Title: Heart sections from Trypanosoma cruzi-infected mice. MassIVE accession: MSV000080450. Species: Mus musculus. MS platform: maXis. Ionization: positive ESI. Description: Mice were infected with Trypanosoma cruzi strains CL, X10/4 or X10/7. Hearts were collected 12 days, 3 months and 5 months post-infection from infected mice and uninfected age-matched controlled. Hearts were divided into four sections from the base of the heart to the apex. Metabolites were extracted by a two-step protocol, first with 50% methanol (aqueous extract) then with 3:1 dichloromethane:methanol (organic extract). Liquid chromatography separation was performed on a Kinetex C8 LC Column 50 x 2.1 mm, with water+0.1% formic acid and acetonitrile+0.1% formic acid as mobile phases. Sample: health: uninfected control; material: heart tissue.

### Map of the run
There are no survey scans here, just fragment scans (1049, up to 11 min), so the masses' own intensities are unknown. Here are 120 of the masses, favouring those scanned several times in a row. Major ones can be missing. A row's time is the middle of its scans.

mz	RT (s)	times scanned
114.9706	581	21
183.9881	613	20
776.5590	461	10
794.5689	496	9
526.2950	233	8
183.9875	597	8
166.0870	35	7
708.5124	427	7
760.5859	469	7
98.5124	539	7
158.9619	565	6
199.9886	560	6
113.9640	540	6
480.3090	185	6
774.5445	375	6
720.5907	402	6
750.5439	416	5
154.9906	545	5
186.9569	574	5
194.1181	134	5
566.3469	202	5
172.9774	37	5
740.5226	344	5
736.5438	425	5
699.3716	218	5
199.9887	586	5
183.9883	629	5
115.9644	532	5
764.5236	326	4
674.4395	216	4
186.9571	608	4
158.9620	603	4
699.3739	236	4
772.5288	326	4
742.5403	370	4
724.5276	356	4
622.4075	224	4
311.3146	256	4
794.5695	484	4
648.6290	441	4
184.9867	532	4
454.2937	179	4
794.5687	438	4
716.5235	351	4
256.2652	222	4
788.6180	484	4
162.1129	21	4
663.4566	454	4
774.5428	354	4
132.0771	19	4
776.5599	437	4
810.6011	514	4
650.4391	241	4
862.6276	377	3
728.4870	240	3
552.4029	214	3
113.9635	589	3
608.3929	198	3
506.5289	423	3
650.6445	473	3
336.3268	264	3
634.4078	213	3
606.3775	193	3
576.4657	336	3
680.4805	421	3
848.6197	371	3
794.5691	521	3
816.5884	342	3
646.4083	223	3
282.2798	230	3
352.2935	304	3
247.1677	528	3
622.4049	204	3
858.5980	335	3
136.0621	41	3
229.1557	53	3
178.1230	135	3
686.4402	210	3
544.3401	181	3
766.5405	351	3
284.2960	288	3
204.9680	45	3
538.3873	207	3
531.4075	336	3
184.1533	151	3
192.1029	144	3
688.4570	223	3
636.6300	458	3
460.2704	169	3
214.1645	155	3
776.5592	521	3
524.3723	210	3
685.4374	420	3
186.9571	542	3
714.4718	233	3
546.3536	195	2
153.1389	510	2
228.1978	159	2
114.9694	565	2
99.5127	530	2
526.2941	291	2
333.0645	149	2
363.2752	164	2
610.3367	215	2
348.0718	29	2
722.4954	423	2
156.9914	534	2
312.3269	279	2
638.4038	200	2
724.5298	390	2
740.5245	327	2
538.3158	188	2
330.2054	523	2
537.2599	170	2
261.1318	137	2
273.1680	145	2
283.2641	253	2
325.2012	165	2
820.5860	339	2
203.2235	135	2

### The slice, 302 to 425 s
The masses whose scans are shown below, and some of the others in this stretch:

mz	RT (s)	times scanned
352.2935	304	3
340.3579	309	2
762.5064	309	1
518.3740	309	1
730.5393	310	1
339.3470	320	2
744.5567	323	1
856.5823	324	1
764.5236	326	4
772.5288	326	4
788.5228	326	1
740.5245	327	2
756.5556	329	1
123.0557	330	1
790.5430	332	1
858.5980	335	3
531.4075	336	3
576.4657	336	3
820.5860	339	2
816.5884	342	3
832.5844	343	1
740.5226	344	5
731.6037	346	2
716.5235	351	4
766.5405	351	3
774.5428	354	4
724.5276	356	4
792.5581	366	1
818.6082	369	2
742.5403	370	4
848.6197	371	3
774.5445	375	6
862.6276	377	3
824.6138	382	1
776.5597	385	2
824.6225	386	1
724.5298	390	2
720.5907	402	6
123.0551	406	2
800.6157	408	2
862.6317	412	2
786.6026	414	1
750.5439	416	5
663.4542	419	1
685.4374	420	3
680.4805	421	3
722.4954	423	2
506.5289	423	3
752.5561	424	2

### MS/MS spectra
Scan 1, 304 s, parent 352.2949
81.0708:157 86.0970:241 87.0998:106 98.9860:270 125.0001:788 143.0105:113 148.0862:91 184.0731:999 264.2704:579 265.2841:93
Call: By mass alone: 86.0970 C5H12N+, 81.0708 C6H9+.

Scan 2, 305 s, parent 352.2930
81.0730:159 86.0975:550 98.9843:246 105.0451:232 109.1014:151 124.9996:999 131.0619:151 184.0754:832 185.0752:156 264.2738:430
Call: By mass alone: 109.1014 C8H13+, 86.0975 C5H12N+.

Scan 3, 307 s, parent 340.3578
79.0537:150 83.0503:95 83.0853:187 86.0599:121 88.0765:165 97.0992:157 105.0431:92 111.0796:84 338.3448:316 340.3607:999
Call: Best ion formula, uncertain: C22H46NO+.
Peak assignments: 340.3607 C22H46NO+ precursor; 111.0796 C7H11O+; 88.0765 C4H10NO+; 86.0599 C4H8NO+; 83.0853 C6H11+; 83.0503 C5H7O+; 79.0537 C6H7+
Candidates for C22H45NO [M+H]+, with the chance of each: Docosanamide, CCCCCCCCCCCCCCCCCCCCCC(N)=O: 39%; something else: 61%

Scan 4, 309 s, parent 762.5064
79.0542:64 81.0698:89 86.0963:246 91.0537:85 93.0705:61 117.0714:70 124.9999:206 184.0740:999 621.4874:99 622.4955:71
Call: Best ion formula, uncertain: C43H73NO8P+. Class: Glycerophospholipids. A better scan would help confirm this.
Peak assignments: 622.4955 C37H69NO4P+; 621.4874 C41H65O4+; 117.0714 C9H9+; 93.0705 C7H9+; 91.0537 C7H7+; 86.0963 C5H12N+; 81.0698 C6H9+; 79.0542 C6H7+

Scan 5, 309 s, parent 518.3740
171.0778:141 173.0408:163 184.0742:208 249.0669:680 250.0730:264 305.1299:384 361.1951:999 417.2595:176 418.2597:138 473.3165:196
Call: Neutral losses: C2H7N to 473.3165.

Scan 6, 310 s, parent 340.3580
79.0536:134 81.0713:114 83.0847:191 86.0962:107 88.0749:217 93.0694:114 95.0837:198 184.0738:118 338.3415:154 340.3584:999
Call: By mass alone: 88.0749 C4H10NO+, 86.0962 C5H12N+, 83.0847 C6H11+, 81.0713 C6H9+.

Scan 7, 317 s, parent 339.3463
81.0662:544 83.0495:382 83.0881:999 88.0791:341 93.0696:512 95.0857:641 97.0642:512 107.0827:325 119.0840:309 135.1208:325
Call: By mass alone: 95.0857 C7H11+.

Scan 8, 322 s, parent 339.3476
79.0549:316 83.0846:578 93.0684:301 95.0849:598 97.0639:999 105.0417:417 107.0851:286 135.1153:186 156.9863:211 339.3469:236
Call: By mass alone: 83.0846 C6H11+, 79.0549 C6H7+.

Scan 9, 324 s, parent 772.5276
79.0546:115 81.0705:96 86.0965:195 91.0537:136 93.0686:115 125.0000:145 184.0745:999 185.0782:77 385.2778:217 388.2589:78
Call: Best ion formula, uncertain: C45H75NO7P+. Another ion of the same compound would help confirm this.
Peak assignments: 388.2589 C20H39NO4P+; 93.0686 C7H9+; 91.0537 C7H7+; 86.0965 C5H12N+; 81.0705 C6H9+; 79.0546 C6H7+

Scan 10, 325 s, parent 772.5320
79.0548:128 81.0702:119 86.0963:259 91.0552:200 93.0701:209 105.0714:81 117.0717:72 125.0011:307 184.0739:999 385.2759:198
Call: By mass alone: 93.0701 C7H9+, 91.0552 C7H7+, 86.0963 C5H12N+, 81.0702 C6H9+, 79.0548 C6H7+.

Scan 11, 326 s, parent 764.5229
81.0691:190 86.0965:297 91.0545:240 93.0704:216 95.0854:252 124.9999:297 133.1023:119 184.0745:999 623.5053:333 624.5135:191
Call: Best ion formula, uncertain: C43H75NO8P+. Class: Glycerophospholipids.
Peak assignments: 624.5135 C37H71NO4P+; 623.5053 C41H67O4+; 133.1023 C10H13+; 95.0854 C7H11+; 93.0704 C7H9+; 91.0545 C7H7+; 86.0965 C5H12N+; 81.0691 C6H9+

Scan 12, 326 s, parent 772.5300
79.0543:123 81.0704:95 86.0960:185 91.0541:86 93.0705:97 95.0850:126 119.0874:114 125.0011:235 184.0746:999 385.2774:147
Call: Best ion formula, uncertain: C45H75NO7P+. Another ion of the same compound would help confirm this.
Peak assignments: 95.0850 C7H11+; 93.0705 C7H9+; 91.0541 C7H7+; 86.0960 C5H12N+; 81.0704 C6H9+; 79.0543 C6H7+

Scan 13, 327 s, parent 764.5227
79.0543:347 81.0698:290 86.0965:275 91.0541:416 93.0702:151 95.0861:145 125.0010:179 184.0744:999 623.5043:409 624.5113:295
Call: Best ion formula, uncertain: C43H75NO8P+. Class: Glycerophospholipids.
Peak assignments: 624.5113 C37H71NO4P+; 623.5043 C41H67O4+; 95.0861 C7H11+; 93.0702 C7H9+; 91.0541 C7H7+; 86.0965 C5H12N+; 81.0698 C6H9+; 79.0543 C6H7+

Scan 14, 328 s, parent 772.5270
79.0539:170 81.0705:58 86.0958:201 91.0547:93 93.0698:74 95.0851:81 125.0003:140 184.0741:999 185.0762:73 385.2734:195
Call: By mass alone: 91.0547 C7H7+, 86.0958 C5H12N+, 81.0705 C6H9+.

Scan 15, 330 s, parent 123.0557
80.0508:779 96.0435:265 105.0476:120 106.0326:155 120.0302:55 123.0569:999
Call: Neutral losses: HNCO to 80.0508. Candidate ion formulas, none certain: C6H7N2O+ 0.91. The first would be C6H6N2O as [M+H]+. Under C6H7N2O+: assigned ions: 96.0435 C5H6NO+, 80.0508 C5H6N+.

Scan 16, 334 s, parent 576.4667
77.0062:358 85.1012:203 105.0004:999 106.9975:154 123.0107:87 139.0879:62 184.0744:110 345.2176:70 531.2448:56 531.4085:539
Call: Best ion formula, uncertain: C32H66NO5S+.
Peak assignments: 531.4085 C30H59O5S+ loss of C2H7N; 123.0107 C3H7O3S+; 106.9975 C2H3O5+; 105.0004 C3H5O2S+; 85.1012 C6H13+; 77.0062 C2H5OS+
Candidates for C32H62O5S [M+NH4]+, with the chance of each: CCCCCCCCCCCCCCOC(=O)CCS(=O)CCC(=O)OCCCCCCCCCCCC (in silico): 10%; something else: 90%

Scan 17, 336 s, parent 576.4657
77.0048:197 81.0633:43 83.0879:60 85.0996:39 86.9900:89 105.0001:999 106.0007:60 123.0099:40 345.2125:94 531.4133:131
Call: Ion C32H66NO5S+, likely [M+NH4]+ of C32H62O5S; structure open.
Peak assignments: 105.0001 C3H5O2S+; 86.9900 C3H3OS+; 77.0048 C2H5OS+

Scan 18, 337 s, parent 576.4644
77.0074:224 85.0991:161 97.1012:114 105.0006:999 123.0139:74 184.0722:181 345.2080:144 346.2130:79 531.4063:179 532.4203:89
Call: Ion C32H66NO5S+, likely [M+NH4]+ of C32H62O5S; structure open. A better scan would help confirm this.
Peak assignments: 531.4063 C30H59O5S+ loss of C2H7N; 105.0006 C3H5O2S+; 97.1012 C7H13+

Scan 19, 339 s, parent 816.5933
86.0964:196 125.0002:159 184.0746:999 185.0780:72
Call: Best ion formula, uncertain: C46H84NNaO7P+. Class: Glycerophospholipids.
Peak assignments: 86.0964 C5H12N+

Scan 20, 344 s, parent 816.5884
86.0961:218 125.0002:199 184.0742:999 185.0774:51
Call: Best ion formula, uncertain: C46H84NNaO7P+. Class: Glycerophospholipids.
Peak assignments: 86.0961 C5H12N+

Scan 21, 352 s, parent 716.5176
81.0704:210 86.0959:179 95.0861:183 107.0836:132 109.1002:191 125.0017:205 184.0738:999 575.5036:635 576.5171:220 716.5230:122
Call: Best ion formula, uncertain: C39H75NO8P+. Class: Glycerophospholipids. A better scan would help confirm this.
Peak assignments: 716.5230 C39H75NO8P+ precursor; 575.5036 C37H67O4+; 109.1002 C8H13+; 95.0861 C7H11+; 86.0959 C5H12N+; 81.0704 C6H9+

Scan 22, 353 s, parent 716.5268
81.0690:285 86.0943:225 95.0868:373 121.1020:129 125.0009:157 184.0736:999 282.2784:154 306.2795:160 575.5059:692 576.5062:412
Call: Best ion formula, uncertain: C39H75NO8P+. Class: Glycerophospholipids. A better scan would help confirm this.
Peak assignments: 576.5062 C33H71NO4P+; 575.5059 C37H67O4+; 306.2795 C20H36NO+; 282.2784 C18H36NO+; 121.1020 C9H13+; 95.0868 C7H11+; 81.0690 C6H9+

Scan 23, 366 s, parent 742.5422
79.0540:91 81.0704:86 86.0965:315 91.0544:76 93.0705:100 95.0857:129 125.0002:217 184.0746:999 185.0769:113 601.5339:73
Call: Best ion formula, uncertain: C41H77NO8P+. Class: Glycerophospholipids.
Peak assignments: 601.5339 C36H74O4P+; 95.0857 C7H11+; 93.0705 C7H9+; 91.0544 C7H7+; 86.0965 C5H12N+; 81.0704 C6H9+; 79.0540 C6H7+

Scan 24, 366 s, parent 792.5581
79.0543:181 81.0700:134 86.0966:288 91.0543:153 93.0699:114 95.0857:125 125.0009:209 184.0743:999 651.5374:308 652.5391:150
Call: Best ion formula, uncertain: C45H79NO8P+. A better scan would help confirm this.
Peak assignments: 651.5374 C43H71O4+; 95.0857 C7H11+; 93.0699 C7H9+; 91.0543 C7H7+; 86.0966 C5H12N+; 81.0700 C6H9+; 79.0543 C6H7+

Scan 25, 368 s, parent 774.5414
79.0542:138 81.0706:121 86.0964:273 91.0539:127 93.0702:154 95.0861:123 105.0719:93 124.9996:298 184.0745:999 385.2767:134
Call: Ion formula C45H77NO7P+; adduct and structure open. Class: Glycerophospholipids. A better scan would help confirm this.
Peak assignments: 95.0861 C7H11+; 93.0702 C7H9+; 91.0539 C7H7+; 86.0964 C5H12N+; 81.0706 C6H9+; 79.0542 C6H7+

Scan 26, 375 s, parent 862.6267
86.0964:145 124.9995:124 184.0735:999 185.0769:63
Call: Ion C50H89NO8P+, likely [M+H]+ of C50H88NO8P; structure open. A better scan would help confirm this.
Peak assignments: 86.0964 C5H12N+

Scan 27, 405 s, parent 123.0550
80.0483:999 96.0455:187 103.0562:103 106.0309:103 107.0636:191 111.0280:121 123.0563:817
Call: Likely Nicotinamide, NC(=O)c1cccnc1 (C6H6N2O, [M+H]+). Class: Pyridines and derivatives.
Peak assignments: 123.0563 C6H7N2O+ precursor; 96.0455 C5H6NO+ loss of HCN; 80.0483 C5H6N+ loss of HNCO
Candidates for C6H6N2O [M+H]+, with the chance of each: Nicotinamide, NC(=O)c1cccnc1: 86%; something else: 14%

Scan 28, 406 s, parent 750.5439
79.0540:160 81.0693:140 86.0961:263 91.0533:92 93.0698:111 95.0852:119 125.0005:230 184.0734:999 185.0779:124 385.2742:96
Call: Best ion formula, uncertain: C43H77NO7P+. Class: Glycerophospholipids.
Peak assignments: 95.0852 C7H11+; 93.0698 C7H9+; 91.0533 C7H7+; 86.0961 C5H12N+; 81.0693 C6H9+; 79.0540 C6H7+

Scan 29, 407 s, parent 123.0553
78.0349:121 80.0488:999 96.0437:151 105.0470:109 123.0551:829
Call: Likely Nicotinamide, NC(=O)c1cccnc1 (C6H6N2O, [M+H]+). Class: Pyridines and derivatives.
Peak assignments: 123.0551 C6H7N2O+ precursor; 96.0437 C5H6NO+ loss of HCN; 80.0488 C5H6N+ loss of HNCO; 78.0349 C5H4N+ loss of CH3NO
Candidates for C6H6N2O [M+H]+, with the chance of each: Nicotinamide, NC(=O)c1cccnc1: 90%; something else: 10%

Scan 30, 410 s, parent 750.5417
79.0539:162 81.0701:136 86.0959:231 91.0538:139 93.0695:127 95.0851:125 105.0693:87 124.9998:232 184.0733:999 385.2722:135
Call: Best ion formula, uncertain: C43H77NO7P+. Class: Glycerophospholipids.
Peak assignments: 105.0693 C8H9+; 95.0851 C7H11+; 93.0695 C7H9+; 91.0538 C7H7+; 86.0959 C5H12N+; 81.0701 C6H9+; 79.0539 C6H7+

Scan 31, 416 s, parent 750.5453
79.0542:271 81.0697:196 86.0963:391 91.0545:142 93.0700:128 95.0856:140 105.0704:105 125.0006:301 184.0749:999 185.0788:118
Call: Best ion formula, uncertain: C43H77NO7P+. Class: Glycerophospholipids.
Peak assignments: 105.0704 C8H9+; 95.0856 C7H11+; 93.0700 C7H9+; 91.0545 C7H7+; 86.0963 C5H12N+; 81.0697 C6H9+; 79.0542 C6H7+

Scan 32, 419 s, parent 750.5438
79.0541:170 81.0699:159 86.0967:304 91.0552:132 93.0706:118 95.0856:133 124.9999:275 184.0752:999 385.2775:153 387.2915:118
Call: Best ion formula, uncertain: C43H77NO7P+. Class: Glycerophospholipids.
Peak assignments: 387.2915 C25H39O3+; 95.0856 C7H11+; 93.0706 C7H9+; 91.0552 C7H7+; 86.0967 C5H12N+; 81.0699 C6H9+; 79.0541 C6H7+

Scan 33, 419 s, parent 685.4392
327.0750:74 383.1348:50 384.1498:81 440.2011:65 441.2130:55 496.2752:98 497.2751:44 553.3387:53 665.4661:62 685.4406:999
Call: Likely Tris(2,4-di-tert-butylphenyl)phosphate, CC(C)(C)c1ccc(OP(=O)(Oc2ccc(C(C)(C)C)cc2C(C)(C)C)Oc2ccc(C(C)(C)C)cc2C(C)(C)C)c(C(C)(C)C)c1 (C42H63O4P, [M+Na]+).
Peak assignments: 685.4406 C42H63NaO4P+ precursor; 553.3387 C32H51NaO4P+; 497.2751 C28H43NaO4P+; 441.2130 C24H35NaO4P+; 383.1348 C20H25NaO4P+
Candidates for C42H63O4P [M+Na]+, with the chance of each: Tris(2,4-di-tert-butylphenyl)phosphate, CC(C)(C)c1ccc(OP(=O)(Oc2ccc(C(C)(C)C)cc2C(C)(C)C)Oc2ccc(C(C)(C)C)cc2C(C)(C)C)c(C(C)(C)C)c1: 70%; something else: 30%

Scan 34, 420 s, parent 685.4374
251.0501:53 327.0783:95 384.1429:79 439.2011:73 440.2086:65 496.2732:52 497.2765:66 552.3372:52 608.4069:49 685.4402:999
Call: Likely Tris(2,4-di-tert-butylphenyl)phosphate, CC(C)(C)c1ccc(OP(=O)(Oc2ccc(C(C)(C)C)cc2C(C)(C)C)Oc2ccc(C(C)(C)C)cc2C(C)(C)C)c(C(C)(C)C)c1 (C42H63O4P, [M+Na]+). Class: Organic phosphoric acids and derivatives. Another ion of the same compound would help confirm this.
Peak assignments: 685.4402 C42H63NaO4P+ precursor; 497.2765 C28H43NaO4P+

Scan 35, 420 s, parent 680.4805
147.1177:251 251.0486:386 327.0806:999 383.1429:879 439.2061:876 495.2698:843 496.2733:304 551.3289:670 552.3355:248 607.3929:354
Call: Appears at about the same time as scan 33, and together they fit one molecule, C42H63O4P, as [M+Na]+ there and [M+NH4]+ here. The ion is then C42H67NO4P+.
Peak assignments: 607.3929 C38H56O4P+ loss of C4H11N; 551.3289 C34H48O4P+; 495.2698 C30H40O4P+; 439.2061 C26H32O4P+; 383.1429 C22H24O4P+; 147.1177 C11H15+

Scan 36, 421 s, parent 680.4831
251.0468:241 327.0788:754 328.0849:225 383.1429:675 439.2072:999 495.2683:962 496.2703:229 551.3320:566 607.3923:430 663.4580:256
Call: Comes out with scan 33, and together they fit one molecule, C42H63O4P, as [M+Na]+ there and [M+NH4]+ here. Likely Tris(2,4-di-tert-butylphenyl)phosphate, CC(C)(C)c1ccc(OP(=O)(Oc2ccc(C(C)(C)C)cc2C(C)(C)C)Oc2ccc(C(C)(C)C)cc2C(C)(C)C)c(C(C)(C)C)c1 (C42H63O4P, [M+NH4]+). Class: Organic phosphoric acids and derivatives.
Peak assignments: 663.4580 C42H64O4P+ loss of NH3; 607.3923 C38H56O4P+ loss of C4H11N; 551.3320 C34H48O4P+; 495.2683 C30H40O4P+; 439.2072 C26H32O4P+; 383.1429 C22H24O4P+
Candidates for C42H63O4P [M+NH4]+, with the chance of each: Tris(2,4-di-tert-butylphenyl)phosphate, CC(C)(C)c1ccc(OP(=O)(Oc2ccc(C(C)(C)C)cc2C(C)(C)C)Oc2ccc(C(C)(C)C)cc2C(C)(C)C)c(C(C)(C)C)c1: 71%; something else: 29%

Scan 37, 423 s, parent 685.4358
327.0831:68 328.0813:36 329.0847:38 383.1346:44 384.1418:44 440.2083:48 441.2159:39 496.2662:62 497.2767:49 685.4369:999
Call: Unassigned.

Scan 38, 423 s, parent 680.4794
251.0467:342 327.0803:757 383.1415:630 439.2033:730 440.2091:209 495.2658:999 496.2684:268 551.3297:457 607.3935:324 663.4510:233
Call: Elutes with scan 33, and the two masses fit one molecule, C42H63O4P, as [M+Na]+ there and [M+NH4]+ here. Likely Tris(2,4-di-tert-butylphenyl)phosphate, CC(C)(C)c1ccc(OP(=O)(Oc2ccc(C(C)(C)C)cc2C(C)(C)C)Oc2ccc(C(C)(C)C)cc2C(C)(C)C)c(C(C)(C)C)c1 (C42H63O4P, [M+NH4]+). Class: Organic phosphoric acids and derivatives.
Peak assignments: 663.4510 C42H64O4P+ loss of NH3; 607.3935 C38H56O4P+ loss of C4H11N; 551.3297 C34H48O4P+; 495.2658 C30H40O4P+; 439.2033 C26H32O4P+; 383.1415 C22H24O4P+; 251.0467 C12H12O4P+
Candidates for C42H63O4P [M+NH4]+, with the chance of each: Tris(2,4-di-tert-butylphenyl)phosphate, CC(C)(C)c1ccc(OP(=O)(Oc2ccc(C(C)(C)C)cc2C(C)(C)C)Oc2ccc(C(C)(C)C)cc2C(C)(C)C)c(C(C)(C)C)c1: 71%; something else: 29%

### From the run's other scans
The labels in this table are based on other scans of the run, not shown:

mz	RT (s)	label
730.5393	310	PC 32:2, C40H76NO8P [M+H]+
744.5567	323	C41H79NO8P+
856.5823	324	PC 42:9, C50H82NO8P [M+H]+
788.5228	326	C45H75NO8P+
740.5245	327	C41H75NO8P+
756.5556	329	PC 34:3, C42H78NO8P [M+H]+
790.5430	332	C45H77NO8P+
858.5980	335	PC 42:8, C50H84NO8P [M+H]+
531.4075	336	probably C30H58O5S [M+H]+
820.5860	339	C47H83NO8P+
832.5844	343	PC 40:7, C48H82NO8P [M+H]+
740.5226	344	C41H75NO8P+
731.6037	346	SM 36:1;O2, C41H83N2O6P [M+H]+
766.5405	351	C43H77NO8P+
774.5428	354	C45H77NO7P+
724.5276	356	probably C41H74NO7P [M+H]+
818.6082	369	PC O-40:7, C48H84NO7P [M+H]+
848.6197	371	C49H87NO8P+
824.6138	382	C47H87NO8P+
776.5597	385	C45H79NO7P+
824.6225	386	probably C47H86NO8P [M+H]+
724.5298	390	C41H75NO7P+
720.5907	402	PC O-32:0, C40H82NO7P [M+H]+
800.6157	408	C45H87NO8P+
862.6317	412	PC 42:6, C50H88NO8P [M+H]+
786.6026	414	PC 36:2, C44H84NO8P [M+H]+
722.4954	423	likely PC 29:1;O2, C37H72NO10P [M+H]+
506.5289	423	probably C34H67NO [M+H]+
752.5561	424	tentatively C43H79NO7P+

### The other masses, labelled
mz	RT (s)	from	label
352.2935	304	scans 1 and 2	not assigned
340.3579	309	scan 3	tentatively C22H46NO+
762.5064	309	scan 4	tentatively C43H73NO8P+
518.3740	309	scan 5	not assigned
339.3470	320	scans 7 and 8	not assigned
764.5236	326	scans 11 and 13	tentatively C43H75NO8P+
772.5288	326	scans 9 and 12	tentatively C45H75NO7P+
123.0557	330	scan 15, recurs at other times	not assigned (perhaps background, or a peak's tail)
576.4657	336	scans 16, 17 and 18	probably C32H62O5S [M+NH4]+
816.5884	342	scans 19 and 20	tentatively C46H84NNaO7P+
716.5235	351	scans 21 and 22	tentatively C39H75NO8P+
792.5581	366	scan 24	tentatively C45H79NO8P+
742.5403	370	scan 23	tentatively C41H77NO8P+
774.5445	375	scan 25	probably C45H77NO7P+
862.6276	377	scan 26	probably C50H88NO8P [M+H]+
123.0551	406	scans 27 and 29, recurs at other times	likely Nicotinamide, C6H6N2O [M+H]+ (perhaps background, or a peak's tail)
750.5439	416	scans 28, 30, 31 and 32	tentatively C43H77NO7P+
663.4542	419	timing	probably [M+H]+ of the molecule that gives 680.4805 (likely Tris(2,4-di-tert-butylphenyl)phosphate), usually a lab contaminant
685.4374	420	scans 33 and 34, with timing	probably [M+Na]+ of the molecule that gives 680.4805 (likely Tris(2,4-di-tert-butylphenyl)phosphate), usually a lab contaminant
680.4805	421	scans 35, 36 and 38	likely Tris(2,4-di-tert-butylphenyl)phosphate, C42H63O4P [M+NH4]+, usually a lab contaminant

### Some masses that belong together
- At 421 s, 3 masses probably come from one molecule, likely Tris(2,4-di-tert-butylphenyl)phosphate (C42H63O4P), usually a lab contaminant: 680.4805 [M+NH4]+, 663.4542 [M+H]+ and 685.4374 [M+Na]+.